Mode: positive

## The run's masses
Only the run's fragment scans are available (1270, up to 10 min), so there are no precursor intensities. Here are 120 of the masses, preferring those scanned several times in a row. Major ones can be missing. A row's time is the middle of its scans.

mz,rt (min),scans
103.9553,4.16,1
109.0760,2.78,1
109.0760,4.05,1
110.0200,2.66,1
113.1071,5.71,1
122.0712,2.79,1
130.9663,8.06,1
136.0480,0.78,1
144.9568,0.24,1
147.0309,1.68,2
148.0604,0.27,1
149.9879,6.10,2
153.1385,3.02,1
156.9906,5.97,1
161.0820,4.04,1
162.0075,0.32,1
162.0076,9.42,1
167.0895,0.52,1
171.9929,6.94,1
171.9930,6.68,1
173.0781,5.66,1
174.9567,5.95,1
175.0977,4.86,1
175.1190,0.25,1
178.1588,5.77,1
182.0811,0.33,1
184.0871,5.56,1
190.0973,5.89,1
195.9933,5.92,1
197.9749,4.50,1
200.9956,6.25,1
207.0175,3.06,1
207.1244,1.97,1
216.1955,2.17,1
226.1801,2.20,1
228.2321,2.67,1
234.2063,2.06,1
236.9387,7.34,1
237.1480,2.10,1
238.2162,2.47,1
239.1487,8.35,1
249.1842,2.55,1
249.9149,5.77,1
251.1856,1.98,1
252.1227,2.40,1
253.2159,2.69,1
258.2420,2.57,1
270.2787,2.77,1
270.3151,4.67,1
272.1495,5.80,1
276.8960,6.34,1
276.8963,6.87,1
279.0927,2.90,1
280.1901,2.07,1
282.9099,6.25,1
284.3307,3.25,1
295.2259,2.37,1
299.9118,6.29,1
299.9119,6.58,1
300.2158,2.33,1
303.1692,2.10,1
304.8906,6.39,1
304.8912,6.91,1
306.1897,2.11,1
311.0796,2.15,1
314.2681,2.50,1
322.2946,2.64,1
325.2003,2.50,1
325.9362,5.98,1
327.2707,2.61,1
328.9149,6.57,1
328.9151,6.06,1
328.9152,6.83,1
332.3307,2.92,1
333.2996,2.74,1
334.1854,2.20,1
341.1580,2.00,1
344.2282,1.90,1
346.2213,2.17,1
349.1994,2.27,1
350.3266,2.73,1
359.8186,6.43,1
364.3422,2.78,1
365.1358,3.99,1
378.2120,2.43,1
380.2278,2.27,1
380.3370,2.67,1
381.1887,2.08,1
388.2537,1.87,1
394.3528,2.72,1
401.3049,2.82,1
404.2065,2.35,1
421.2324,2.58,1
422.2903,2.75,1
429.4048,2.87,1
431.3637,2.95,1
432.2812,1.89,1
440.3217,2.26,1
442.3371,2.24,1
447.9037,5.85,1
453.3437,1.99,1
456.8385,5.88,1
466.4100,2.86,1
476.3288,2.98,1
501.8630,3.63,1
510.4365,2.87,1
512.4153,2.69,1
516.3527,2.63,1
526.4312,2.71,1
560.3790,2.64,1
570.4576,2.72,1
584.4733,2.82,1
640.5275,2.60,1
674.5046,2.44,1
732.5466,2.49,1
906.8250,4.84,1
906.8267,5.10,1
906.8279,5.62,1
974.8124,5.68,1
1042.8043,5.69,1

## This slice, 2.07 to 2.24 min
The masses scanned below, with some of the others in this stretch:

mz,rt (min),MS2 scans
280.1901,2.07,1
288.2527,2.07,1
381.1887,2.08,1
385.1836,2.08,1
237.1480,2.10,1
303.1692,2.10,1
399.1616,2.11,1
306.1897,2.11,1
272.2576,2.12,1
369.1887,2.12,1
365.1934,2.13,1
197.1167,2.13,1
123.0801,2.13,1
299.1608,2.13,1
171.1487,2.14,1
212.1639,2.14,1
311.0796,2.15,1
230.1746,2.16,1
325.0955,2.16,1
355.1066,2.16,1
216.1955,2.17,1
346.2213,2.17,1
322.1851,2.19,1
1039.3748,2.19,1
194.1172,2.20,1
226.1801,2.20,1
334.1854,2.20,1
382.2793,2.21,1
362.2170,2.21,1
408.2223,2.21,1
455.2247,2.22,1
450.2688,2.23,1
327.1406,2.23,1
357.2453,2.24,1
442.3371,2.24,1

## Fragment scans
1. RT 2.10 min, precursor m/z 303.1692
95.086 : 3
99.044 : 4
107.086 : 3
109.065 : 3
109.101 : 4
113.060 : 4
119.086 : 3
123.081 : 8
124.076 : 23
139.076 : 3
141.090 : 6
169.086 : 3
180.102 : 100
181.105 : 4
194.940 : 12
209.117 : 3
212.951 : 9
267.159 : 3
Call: Tentative composition C17H23N2O3+. (p = 0.53).
Peak formulas, by exact mass: 123.081 = C8H11O+; 124.076 = C7H10NO+; 141.090 = C8H13O2+; 180.102 = C10H14NO2+

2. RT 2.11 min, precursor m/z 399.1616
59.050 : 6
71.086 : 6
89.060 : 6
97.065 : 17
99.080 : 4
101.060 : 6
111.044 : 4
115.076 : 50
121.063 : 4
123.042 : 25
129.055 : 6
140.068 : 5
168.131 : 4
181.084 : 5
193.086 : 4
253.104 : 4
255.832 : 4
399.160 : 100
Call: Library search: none. No formula scored well. By mass alone: 129.055 C6H9O3+, 115.076 C6H11O2+, 111.044 C6H7O2+, 101.060 C5H9O2+, 97.065 C6H9O+, 89.060 C4H9O2+, 71.086 C5H11+, 59.050 C3H7O+.

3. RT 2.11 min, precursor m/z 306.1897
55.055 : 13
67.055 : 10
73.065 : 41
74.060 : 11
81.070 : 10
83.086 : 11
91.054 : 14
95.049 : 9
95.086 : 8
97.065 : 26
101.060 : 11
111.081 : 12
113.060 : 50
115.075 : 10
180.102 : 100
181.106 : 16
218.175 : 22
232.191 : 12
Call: Tentative composition C14H28NO6+. This scan alone may not settle the call. (p = 0.69).
Peak formulas, by exact mass: 55.055 = C4H7+; 67.055 = C5H7+; 73.065 = C4H9O+; 81.070 = C6H9+; 83.086 = C6H11+; 91.054 = C7H7+; 95.049 = C6H7O+; 95.086 = C7H11+; 97.065 = C6H9O+; 101.060 = C5H9O2+; 111.081 = C7H11O+; 113.060 = C6H9O2+; 115.075 = C6H11O2+; 218.175 = C11H24NO3+ loss of C3H4O3; 232.191 = C12H26NO3+ loss of C2H2O3

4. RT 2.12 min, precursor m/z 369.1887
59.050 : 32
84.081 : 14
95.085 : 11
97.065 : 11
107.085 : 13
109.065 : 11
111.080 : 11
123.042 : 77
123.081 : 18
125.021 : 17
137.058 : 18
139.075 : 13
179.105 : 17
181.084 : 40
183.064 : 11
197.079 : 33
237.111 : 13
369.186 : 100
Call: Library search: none. No formula scored well. By mass alone: 123.081 C8H11O+, 109.065 C7H9O+, 107.085 C8H11+, 97.065 C6H9O+, 95.085 C7H11+, 84.081 C5H10N+, 59.050 C3H7O+. Possible markers: 84.081 (lysine or pipecolate immonium).

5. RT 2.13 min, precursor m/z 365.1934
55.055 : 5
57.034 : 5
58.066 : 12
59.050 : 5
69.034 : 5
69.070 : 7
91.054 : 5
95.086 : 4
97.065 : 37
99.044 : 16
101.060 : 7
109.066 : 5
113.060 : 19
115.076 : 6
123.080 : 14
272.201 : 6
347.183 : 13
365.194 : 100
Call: Tentative composition C18H30NaO6+. (p = 0.58).
Peak formulas, by exact mass: 55.055 = C4H7+; 57.034 = C3H5O+; 59.050 = C3H7O+; 69.034 = C4H5O+; 69.070 = C5H9+; 91.054 = C7H7+; 95.086 = C7H11+; 97.065 = C6H9O+; 99.044 = C5H7O2+; 101.060 = C5H9O2+; 109.066 = C7H9O+; 113.060 = C6H9O2+; 115.076 = C6H11O2+; 123.080 = C8H11O+; 347.183 = C18H28NaO5+ loss of H2O; 365.194 = precursor

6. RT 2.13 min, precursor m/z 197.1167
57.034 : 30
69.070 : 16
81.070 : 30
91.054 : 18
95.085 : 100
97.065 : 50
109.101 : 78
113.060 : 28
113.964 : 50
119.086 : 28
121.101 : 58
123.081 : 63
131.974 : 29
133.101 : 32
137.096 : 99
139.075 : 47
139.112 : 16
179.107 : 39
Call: Composition C11H17O3+; not identified further. (p = 1.00).
Peak formulas, by exact mass: 57.034 = C3H5O+; 69.070 = C5H9+; 81.070 = C6H9+; 91.054 = C7H7+; 95.085 = C7H11+; 97.065 = C6H9O+; 109.101 = C8H13+ loss of C3H4O3; 113.060 = C6H9O2+ loss of C5H8O; 119.086 = C9H11+ loss of C2H6O3; 121.101 = C9H13+ loss of C2H4O3; 123.081 = C8H11O+ loss of C3H6O2; 133.101 = C10H13+ loss of CH2O2 + H2O; 137.096 = C9H13O+ loss of C2H4O2; 139.075 = C8H11O2+ loss of C3H6O; 139.112 = C9H15O+ loss of C2H2O2; 179.107 = C11H15O2+ loss of H2O

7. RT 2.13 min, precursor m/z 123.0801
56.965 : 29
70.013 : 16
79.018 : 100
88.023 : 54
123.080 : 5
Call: Ion C8H11O+, likely [M+H]+ of C8H10O; structure open. This scan alone may not settle the call. (p = 0.86).
Peak formulas, by exact mass: 79.018 = C5H3O+ loss of C3H8; 123.080 = precursor

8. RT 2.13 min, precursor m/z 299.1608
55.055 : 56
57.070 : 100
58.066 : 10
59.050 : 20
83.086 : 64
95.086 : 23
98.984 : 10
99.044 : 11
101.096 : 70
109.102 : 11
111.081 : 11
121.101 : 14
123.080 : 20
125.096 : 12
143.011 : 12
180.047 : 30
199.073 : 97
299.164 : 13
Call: Level 3: C12H27O6P | [M+H]+ | Bis(2-butoxyethyl) hydrogen phosphate or isomer | CCCCOCCOP(=O)(O)OCCOCCCC.
Peak formulas, by exact mass: 55.055 = C4H7+; 57.070 = C4H9+; 59.050 = C3H7O+; 83.086 = C6H11+; 98.984 = H4O4P+; 101.096 = C6H13O+; 143.011 = C2H8O5P+; 199.073 = C6H16O5P+; 299.164 = precursor

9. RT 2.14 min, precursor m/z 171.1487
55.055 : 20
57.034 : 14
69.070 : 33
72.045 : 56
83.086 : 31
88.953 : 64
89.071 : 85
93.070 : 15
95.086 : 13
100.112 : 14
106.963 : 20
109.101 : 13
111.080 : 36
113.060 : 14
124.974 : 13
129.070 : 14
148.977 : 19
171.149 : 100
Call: Composition C9H19N2O+; not identified further. (p = 0.96).
Chance of each structure for C9H18N2O [M+H]+: 3-Cyclohexyl-1,1-dimethylurea, CN(C)C(=O)NC1CCCCC1, p=25%; none of these, p=75%
Peak formulas, by exact mass: 55.055 = C4H7+; 57.034 = C3H5O+; 69.070 = C5H9+; 72.045 = C3H6NO+ loss of C6H13N; 83.086 = C6H11+ loss of C3H8N2O; 89.071 = C3H9N2O+ loss of C6H10; 93.070 = C7H9+; 95.086 = C7H11+ loss of C2H8N2O; 100.112 = C6H14N+ loss of C3H5NO; 109.101 = C8H13+ loss of CH6N2O; 111.080 = C7H11O+ loss of C2H8N2; 171.149 = precursor

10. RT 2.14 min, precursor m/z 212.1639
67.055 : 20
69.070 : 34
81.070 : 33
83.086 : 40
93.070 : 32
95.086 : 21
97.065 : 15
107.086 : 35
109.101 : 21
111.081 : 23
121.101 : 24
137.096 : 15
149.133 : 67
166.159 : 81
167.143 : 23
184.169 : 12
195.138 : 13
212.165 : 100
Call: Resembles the [M+H-H2O]+ spectrum of Dodecanedioic acid (O=C(O)CCCCCCCCCCC(=O)O, m/z 213.1485); the precursor differs by +HN -O. 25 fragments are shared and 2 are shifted. Ion formula C12H22NO2+. Treat the relationship as a lead only.
Peak formulas, by exact mass: 67.055 = C5H7+; 69.070 = C5H9+; 81.070 = C6H9+; 83.086 = C6H11+; 93.070 = C7H9+; 95.086 = C7H11+; 97.065 = C6H9O+; 107.086 = C8H11+; 109.101 = C8H13+; 111.081 = C7H11O+; 121.101 = C9H13+ loss of C3H9NO2; 149.133 = C11H17+ loss of CH5NO2; 166.159 = C11H20N+ loss of CH2O2; 167.143 = C11H19O+ loss of CH3NO; 212.165 = precursor

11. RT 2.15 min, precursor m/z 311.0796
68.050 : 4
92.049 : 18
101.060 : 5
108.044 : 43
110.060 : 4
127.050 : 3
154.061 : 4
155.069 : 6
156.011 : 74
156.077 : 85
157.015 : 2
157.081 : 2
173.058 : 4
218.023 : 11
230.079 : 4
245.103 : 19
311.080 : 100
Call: Putatively Sulfadimethoxine (C12H14N4O4S, [M+H]+): COc1cc(NS(=O)(=O)c2ccc(N)cc2)nc(OC)n1 The spectrum does not separate it from Sulfadoxine (COc1ncnc(NS(=O)(=O)c2ccc(N)cc2)c1OC).
Peak formulas, by exact mass: 92.049 = C6H6N+; 108.044 = C6H6NO+; 110.060 = C6H8NO+; 127.050 = C5H7N2O2+; 154.061 = C6H8N3O2+; 156.011 = C6H6NO2S+; 156.077 = C6H10N3O2+; 218.023 = C6H8N3O4S+ loss of C6H7N; 245.103 = C12H13N4O2+ loss of H2O2S; 311.080 = precursor

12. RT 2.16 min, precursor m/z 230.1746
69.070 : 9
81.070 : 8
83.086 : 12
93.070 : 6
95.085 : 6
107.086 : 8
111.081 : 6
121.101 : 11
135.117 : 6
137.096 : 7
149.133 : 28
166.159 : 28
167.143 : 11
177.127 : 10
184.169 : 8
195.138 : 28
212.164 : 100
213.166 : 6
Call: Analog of Dodecanedioic acid (O=C(O)CCCCCCCCCCC(=O)O); mass difference -0.9840, +HN -O. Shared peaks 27, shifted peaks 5. So [M+H]+ of C12H23NO3. The scaffold is a hypothesis.
Peak formulas, by exact mass: 69.070 = C5H9+; 81.070 = C6H9+; 83.086 = C6H11+; 93.070 = C7H9+; 95.085 = C7H11+; 107.086 = C8H11+; 111.081 = C7H11O+; 121.101 = C9H13+; 135.117 = C10H15+; 149.133 = C11H17+; 166.159 = C11H20N+ loss of CH2O2 + H2O; 167.143 = C11H19O+ loss of CH5NO2; 177.127 = C12H17O+ loss of 2 H2O + NH3; 184.169 = C11H22NO+ loss of CH2O2; 195.138 = C12H19O2+ loss of H2O + NH3; 212.164 = C12H22NO2+ loss of H2O

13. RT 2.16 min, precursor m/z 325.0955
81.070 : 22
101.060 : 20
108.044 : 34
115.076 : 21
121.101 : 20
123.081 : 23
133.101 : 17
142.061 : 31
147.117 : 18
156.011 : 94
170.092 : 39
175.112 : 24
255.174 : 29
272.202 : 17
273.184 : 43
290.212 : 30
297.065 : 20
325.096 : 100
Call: Ion C13H17N4O4S+, likely [M+H]+ of C13H16N4O4S; structure open. (p = 0.97).
Peak formulas, by exact mass: 81.070 = C6H9+; 101.060 = C5H9O2+; 108.044 = C6H6NO+; 115.076 = C6H11O2+; 121.101 = C9H13+; 123.081 = C8H11O+; 133.101 = C10H13+; 142.061 = C5H8N3O2+; 147.117 = C11H15+; 156.011 = C6H6NO2S+; 170.092 = C7H12N3O2+; 297.065 = C11H13N4O4S+ loss of C2H4; 325.096 = precursor

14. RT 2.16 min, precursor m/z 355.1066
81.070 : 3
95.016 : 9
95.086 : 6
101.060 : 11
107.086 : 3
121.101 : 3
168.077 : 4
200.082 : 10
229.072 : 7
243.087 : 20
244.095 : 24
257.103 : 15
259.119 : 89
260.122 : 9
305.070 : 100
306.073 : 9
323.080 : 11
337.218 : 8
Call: Ion C14H19N4O5S+, likely [M+H]+ of C14H18N4O5S; structure open. (p = 0.95).
Peak formulas, by exact mass: 95.016 = C2H7O2S+; 95.086 = C7H11+; 101.060 = C5H9O2+; 200.082 = C11H10N3O+; 229.072 = C11H9N4O2+; 243.087 = C12H11N4O2+; 244.095 = C12H12N4O2+•; 257.103 = C13H13N4O2+; 259.119 = C13H15N4O2+ loss of CH4O3S; 305.070 = C13H13N4O3S+; 323.080 = C13H15N4O4S+ loss of CH4O

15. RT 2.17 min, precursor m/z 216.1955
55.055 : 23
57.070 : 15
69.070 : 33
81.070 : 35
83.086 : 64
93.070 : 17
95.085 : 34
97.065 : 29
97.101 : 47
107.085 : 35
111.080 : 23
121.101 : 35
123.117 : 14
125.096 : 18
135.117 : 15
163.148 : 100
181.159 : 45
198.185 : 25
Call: Composition C12H26NO2+; not identified further. (p = 1.00). Likely class: Fatty Acyls.
Peak formulas, by exact mass: 55.055 = C4H7+; 57.070 = C4H9+; 69.070 = C5H9+; 81.070 = C6H9+; 83.086 = C6H11+; 93.070 = C7H9+; 95.085 = C7H11+; 97.065 = C6H9O+; 97.101 = C7H13+; 107.085 = C8H11+; 111.080 = C7H11O+; 121.101 = C9H13+; 123.117 = C9H15+; 135.117 = C10H15+; 163.148 = C12H19+ loss of 2 H2O + NH3; 181.159 = C12H21O+ loss of H2O + NH3; 198.185 = C12H24NO+ loss of H2O

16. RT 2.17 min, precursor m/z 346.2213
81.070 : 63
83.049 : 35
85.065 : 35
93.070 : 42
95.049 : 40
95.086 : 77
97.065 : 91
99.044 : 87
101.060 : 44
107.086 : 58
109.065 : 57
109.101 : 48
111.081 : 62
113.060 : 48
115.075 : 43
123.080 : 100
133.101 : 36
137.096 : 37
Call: Ion C17H32NO6+, likely [M+NH4]+ of C17H28O6; structure open. (p = 0.86).
Peak formulas, by exact mass: 81.070 = C6H9+; 83.049 = C5H7O+; 85.065 = C5H9O+; 93.070 = C7H9+; 95.049 = C6H7O+; 95.086 = C7H11+; 97.065 = C6H9O+; 99.044 = C5H7O2+; 101.060 = C5H9O2+; 107.086 = C8H11+; 109.065 = C7H9O+; 109.101 = C8H13+; 111.081 = C7H11O+; 113.060 = C6H9O2+; 115.075 = C6H11O2+; 123.080 = C8H11O+; 133.101 = C10H13+; 137.096 = C9H13O+

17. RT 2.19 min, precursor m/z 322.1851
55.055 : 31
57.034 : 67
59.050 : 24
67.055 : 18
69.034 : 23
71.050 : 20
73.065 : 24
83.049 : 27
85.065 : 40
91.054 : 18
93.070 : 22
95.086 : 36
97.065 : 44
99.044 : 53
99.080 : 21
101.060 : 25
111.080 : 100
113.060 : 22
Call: Ion C14H28NO7+, likely [M+NH4]+ of C14H24O7; structure open. (p = 0.85).
Peak formulas, by exact mass: 55.055 = C4H7+; 57.034 = C3H5O+; 59.050 = C3H7O+; 67.055 = C5H7+; 69.034 = C4H5O+; 71.050 = C4H7O+; 73.065 = C4H9O+; 83.049 = C5H7O+; 85.065 = C5H9O+; 91.054 = C7H7+; 93.070 = C7H9+; 95.086 = C7H11+; 97.065 = C6H9O+; 99.044 = C5H7O2+; 99.080 = C6H11O+; 101.060 = C5H9O2+; 111.080 = C7H11O+; 113.060 = C6H9O2+

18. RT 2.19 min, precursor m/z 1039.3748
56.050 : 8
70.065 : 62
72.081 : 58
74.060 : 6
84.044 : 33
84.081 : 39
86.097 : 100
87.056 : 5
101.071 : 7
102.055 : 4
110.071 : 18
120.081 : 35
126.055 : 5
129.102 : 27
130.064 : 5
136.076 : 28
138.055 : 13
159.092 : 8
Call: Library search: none. No formula scored well. By mass alone: 159.092 C10H11N2+, 138.055 C7H8NO2+, 136.076 C8H10NO+, 120.081 C8H10N+, 110.071 C5H8N3+, 101.071 C4H9N2O+, 87.056 C3H7N2O+, 86.097 C5H12N+, 84.081 C5H10N+, 84.044 C4H6NO+, 74.060 C3H8NO+, 72.081 C4H10N+, 70.065 C4H8N+, 56.050 C3H6N+. Possible markers: 136.076 (tyrosine immonium), 120.081 (phenylalanine immonium), 110.071 (histidine immonium).

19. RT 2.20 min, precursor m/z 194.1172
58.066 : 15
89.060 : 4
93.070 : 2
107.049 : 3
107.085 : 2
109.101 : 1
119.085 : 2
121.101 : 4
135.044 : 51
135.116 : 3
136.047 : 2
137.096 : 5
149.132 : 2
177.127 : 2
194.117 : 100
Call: Composition C11H16NO2+; not identified further. (p = 1.00).
Peak formulas, by exact mass: 58.066 = C3H8N+; 107.049 = C7H7O+ loss of C4H9NO; 119.085 = C9H11+ loss of C2H5NO2; 121.101 = C9H13+ loss of C2H3NO2; 135.044 = C8H7O2+ loss of C3H9N; 135.116 = C10H15+ loss of CHNO2; 137.096 = C9H13O+ loss of C2H3NO; 194.117 = precursor

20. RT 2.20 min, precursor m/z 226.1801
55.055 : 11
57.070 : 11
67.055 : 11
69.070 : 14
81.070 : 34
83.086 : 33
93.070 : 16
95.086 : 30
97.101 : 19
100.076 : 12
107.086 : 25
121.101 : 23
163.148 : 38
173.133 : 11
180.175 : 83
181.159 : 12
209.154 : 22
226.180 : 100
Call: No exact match. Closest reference: FA 13:1;O2 ([M+H-H2O]+ 227.1642), shifted by -0.9840 (+HN -O). (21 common, 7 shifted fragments) That gives C13H24NO2+. Probably O replaced by NH (such as acid to amide); the site is not known. The formula is firmer than the structure.
Peak formulas, by exact mass: 55.055 = C4H7+; 57.070 = C4H9+; 67.055 = C5H7+; 69.070 = C5H9+; 81.070 = C6H9+; 83.086 = C6H11+; 93.070 = C7H9+; 95.086 = C7H11+; 97.101 = C7H13+; 100.076 = C5H10NO+; 107.086 = C8H11+; 121.101 = C9H13+; 163.148 = C12H19+ loss of CH5NO2; 180.175 = C12H22N+ loss of CH2O2; 181.159 = C12H21O+ loss of CH3NO; 226.180 = precursor

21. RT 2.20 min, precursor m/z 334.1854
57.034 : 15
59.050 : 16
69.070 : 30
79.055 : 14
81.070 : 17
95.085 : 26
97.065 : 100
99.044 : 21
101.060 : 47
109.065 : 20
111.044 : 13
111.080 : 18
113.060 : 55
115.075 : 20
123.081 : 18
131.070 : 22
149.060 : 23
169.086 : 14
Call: Ion C15H28NO7+, likely [M+NH4]+ of C15H24O7; structure open. (p = 0.91).
Chance of each structure for C15H24O7 [M+NH4]+: CC1(C)OCC(C2OC(C)(C)OC2C2OC(C)(C)OC2=O)O1, p=11%; none of these, p=89%
Peak formulas, by exact mass: 57.034 = C3H5O+; 59.050 = C3H7O+; 69.070 = C5H9+; 79.055 = C6H7+; 81.070 = C6H9+; 95.085 = C7H11+; 97.065 = C6H9O+; 99.044 = C5H7O2+; 101.060 = C5H9O2+; 109.065 = C7H9O+; 111.044 = C6H7O2+; 111.080 = C7H11O+; 113.060 = C6H9O2+; 115.075 = C6H11O2+; 123.081 = C8H11O+; 131.070 = C6H11O3+; 149.060 = C9H9O2+; 169.086 = C9H13O3+

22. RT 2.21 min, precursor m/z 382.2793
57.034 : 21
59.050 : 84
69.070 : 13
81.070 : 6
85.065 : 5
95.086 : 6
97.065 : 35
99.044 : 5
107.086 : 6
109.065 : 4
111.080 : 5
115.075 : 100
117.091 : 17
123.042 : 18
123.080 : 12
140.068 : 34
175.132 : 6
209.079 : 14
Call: Ion C18H40NO7+, likely [M+NH4]+ of C18H36O7; structure open. (p = 0.92). Likely class: Organooxygen compounds.
Peak formulas, by exact mass: 57.034 = C3H5O+; 59.050 = C3H7O+; 69.070 = C5H9+; 81.070 = C6H9+; 85.065 = C5H9O+; 95.086 = C7H11+; 97.065 = C6H9O+; 99.044 = C5H7O2+; 107.086 = C8H11+; 109.065 = C7H9O+; 111.080 = C7H11O+; 115.075 = C6H11O2+; 117.091 = C6H13O2+; 123.080 = C8H11O+; 175.132 = C9H19O3+

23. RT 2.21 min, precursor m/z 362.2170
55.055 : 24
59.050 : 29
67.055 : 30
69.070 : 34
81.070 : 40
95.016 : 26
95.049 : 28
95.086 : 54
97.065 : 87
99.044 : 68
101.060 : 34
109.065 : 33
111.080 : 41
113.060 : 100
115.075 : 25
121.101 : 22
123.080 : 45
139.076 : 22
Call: Ion C17H32NO7+, likely [M+NH4]+ of C17H28O7; structure open. (p = 0.85).
Peak formulas, by exact mass: 55.055 = C4H7+; 59.050 = C3H7O+; 67.055 = C5H7+; 69.070 = C5H9+; 81.070 = C6H9+; 95.049 = C6H7O+; 95.086 = C7H11+; 97.065 = C6H9O+; 99.044 = C5H7O2+; 101.060 = C5H9O2+; 109.065 = C7H9O+; 111.080 = C7H11O+; 113.060 = C6H9O2+; 115.075 = C6H11O2+; 121.101 = C9H13+; 123.080 = C8H11O+; 139.076 = C8H11O2+

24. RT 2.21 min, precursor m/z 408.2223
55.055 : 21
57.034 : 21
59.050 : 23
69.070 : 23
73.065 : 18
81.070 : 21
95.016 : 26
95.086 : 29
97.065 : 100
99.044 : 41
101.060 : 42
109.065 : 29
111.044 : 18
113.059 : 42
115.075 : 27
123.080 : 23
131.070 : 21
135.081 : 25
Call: Ion C18H34NO9+, likely [M+NH4]+ of C18H30O9; structure open. (p = 0.97).
Peak formulas, by exact mass: 55.055 = C4H7+; 57.034 = C3H5O+; 59.050 = C3H7O+; 69.070 = C5H9+; 73.065 = C4H9O+; 81.070 = C6H9+; 95.086 = C7H11+; 97.065 = C6H9O+; 99.044 = C5H7O2+; 101.060 = C5H9O2+; 109.065 = C7H9O+; 111.044 = C6H7O2+; 113.059 = C6H9O2+; 115.075 = C6H11O2+; 123.080 = C8H11O+; 131.070 = C6H11O3+; 135.081 = C9H11O+

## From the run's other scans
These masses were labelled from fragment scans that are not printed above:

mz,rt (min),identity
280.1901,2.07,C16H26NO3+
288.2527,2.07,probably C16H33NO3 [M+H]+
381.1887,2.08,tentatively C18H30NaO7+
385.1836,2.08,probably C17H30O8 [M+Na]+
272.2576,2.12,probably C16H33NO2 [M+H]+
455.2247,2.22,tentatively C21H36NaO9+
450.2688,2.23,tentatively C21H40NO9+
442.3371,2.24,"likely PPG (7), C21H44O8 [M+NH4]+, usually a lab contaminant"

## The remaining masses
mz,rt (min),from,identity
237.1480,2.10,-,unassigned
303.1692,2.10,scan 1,tentatively C17H23N2O3+
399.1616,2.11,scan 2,unassigned
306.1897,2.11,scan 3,tentatively C14H28NO6+
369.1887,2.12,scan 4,unassigned
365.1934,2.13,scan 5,tentatively C18H30NaO6+
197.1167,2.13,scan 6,C11H17O3+
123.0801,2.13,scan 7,probably C8H10O [M+H]+
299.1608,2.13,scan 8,"tentatively Bis(2-butoxyethyl) hydrogen phosphate or an isomer, C12H27O6P [M+H]+, usually a lab contaminant"
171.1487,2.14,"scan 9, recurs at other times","C9H19N2O+ (perhaps background, or a peak's tail)"
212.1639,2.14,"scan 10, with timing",probably [M+H-H2O]+ of the molecule that gives 230.1746 (C12H23NO3)
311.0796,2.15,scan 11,"putatively Sulfadimethoxine or an isomer, C12H14N4O4S [M+H]+, often an added standard"
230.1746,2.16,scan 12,probably C12H23NO3 [M+H]+
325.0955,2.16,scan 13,probably C13H16N4O4S [M+H]+
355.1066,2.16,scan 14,probably C14H18N4O5S [M+H]+
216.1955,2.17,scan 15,C12H26NO2+
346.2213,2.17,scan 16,probably C17H28O6 [M+NH4]+
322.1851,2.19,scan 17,probably C14H24O7 [M+NH4]+
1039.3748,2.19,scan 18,unassigned
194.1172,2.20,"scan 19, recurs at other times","C11H16NO2+ (perhaps background, or a peak's tail)"
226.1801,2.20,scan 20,C13H24NO2+
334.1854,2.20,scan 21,probably C15H24O7 [M+NH4]+
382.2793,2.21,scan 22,probably C18H36O7 [M+NH4]+
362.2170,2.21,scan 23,probably C17H28O7 [M+NH4]+
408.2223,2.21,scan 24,probably C18H30O9 [M+NH4]+
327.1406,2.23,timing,probably [M+Na]+ of the molecule that gives 322.1851 (C14H24O7)
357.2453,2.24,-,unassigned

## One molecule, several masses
- At 2.16 min, 2 masses probably come from one molecule, C12H23NO3: 230.1746 [M+H]+ and 212.1639 [M+H-H2O]+.
- At 2.19 min, 2 masses probably come from one molecule, C14H24O7: 322.1851 [M+NH4]+ and 327.1406 [M+Na]+.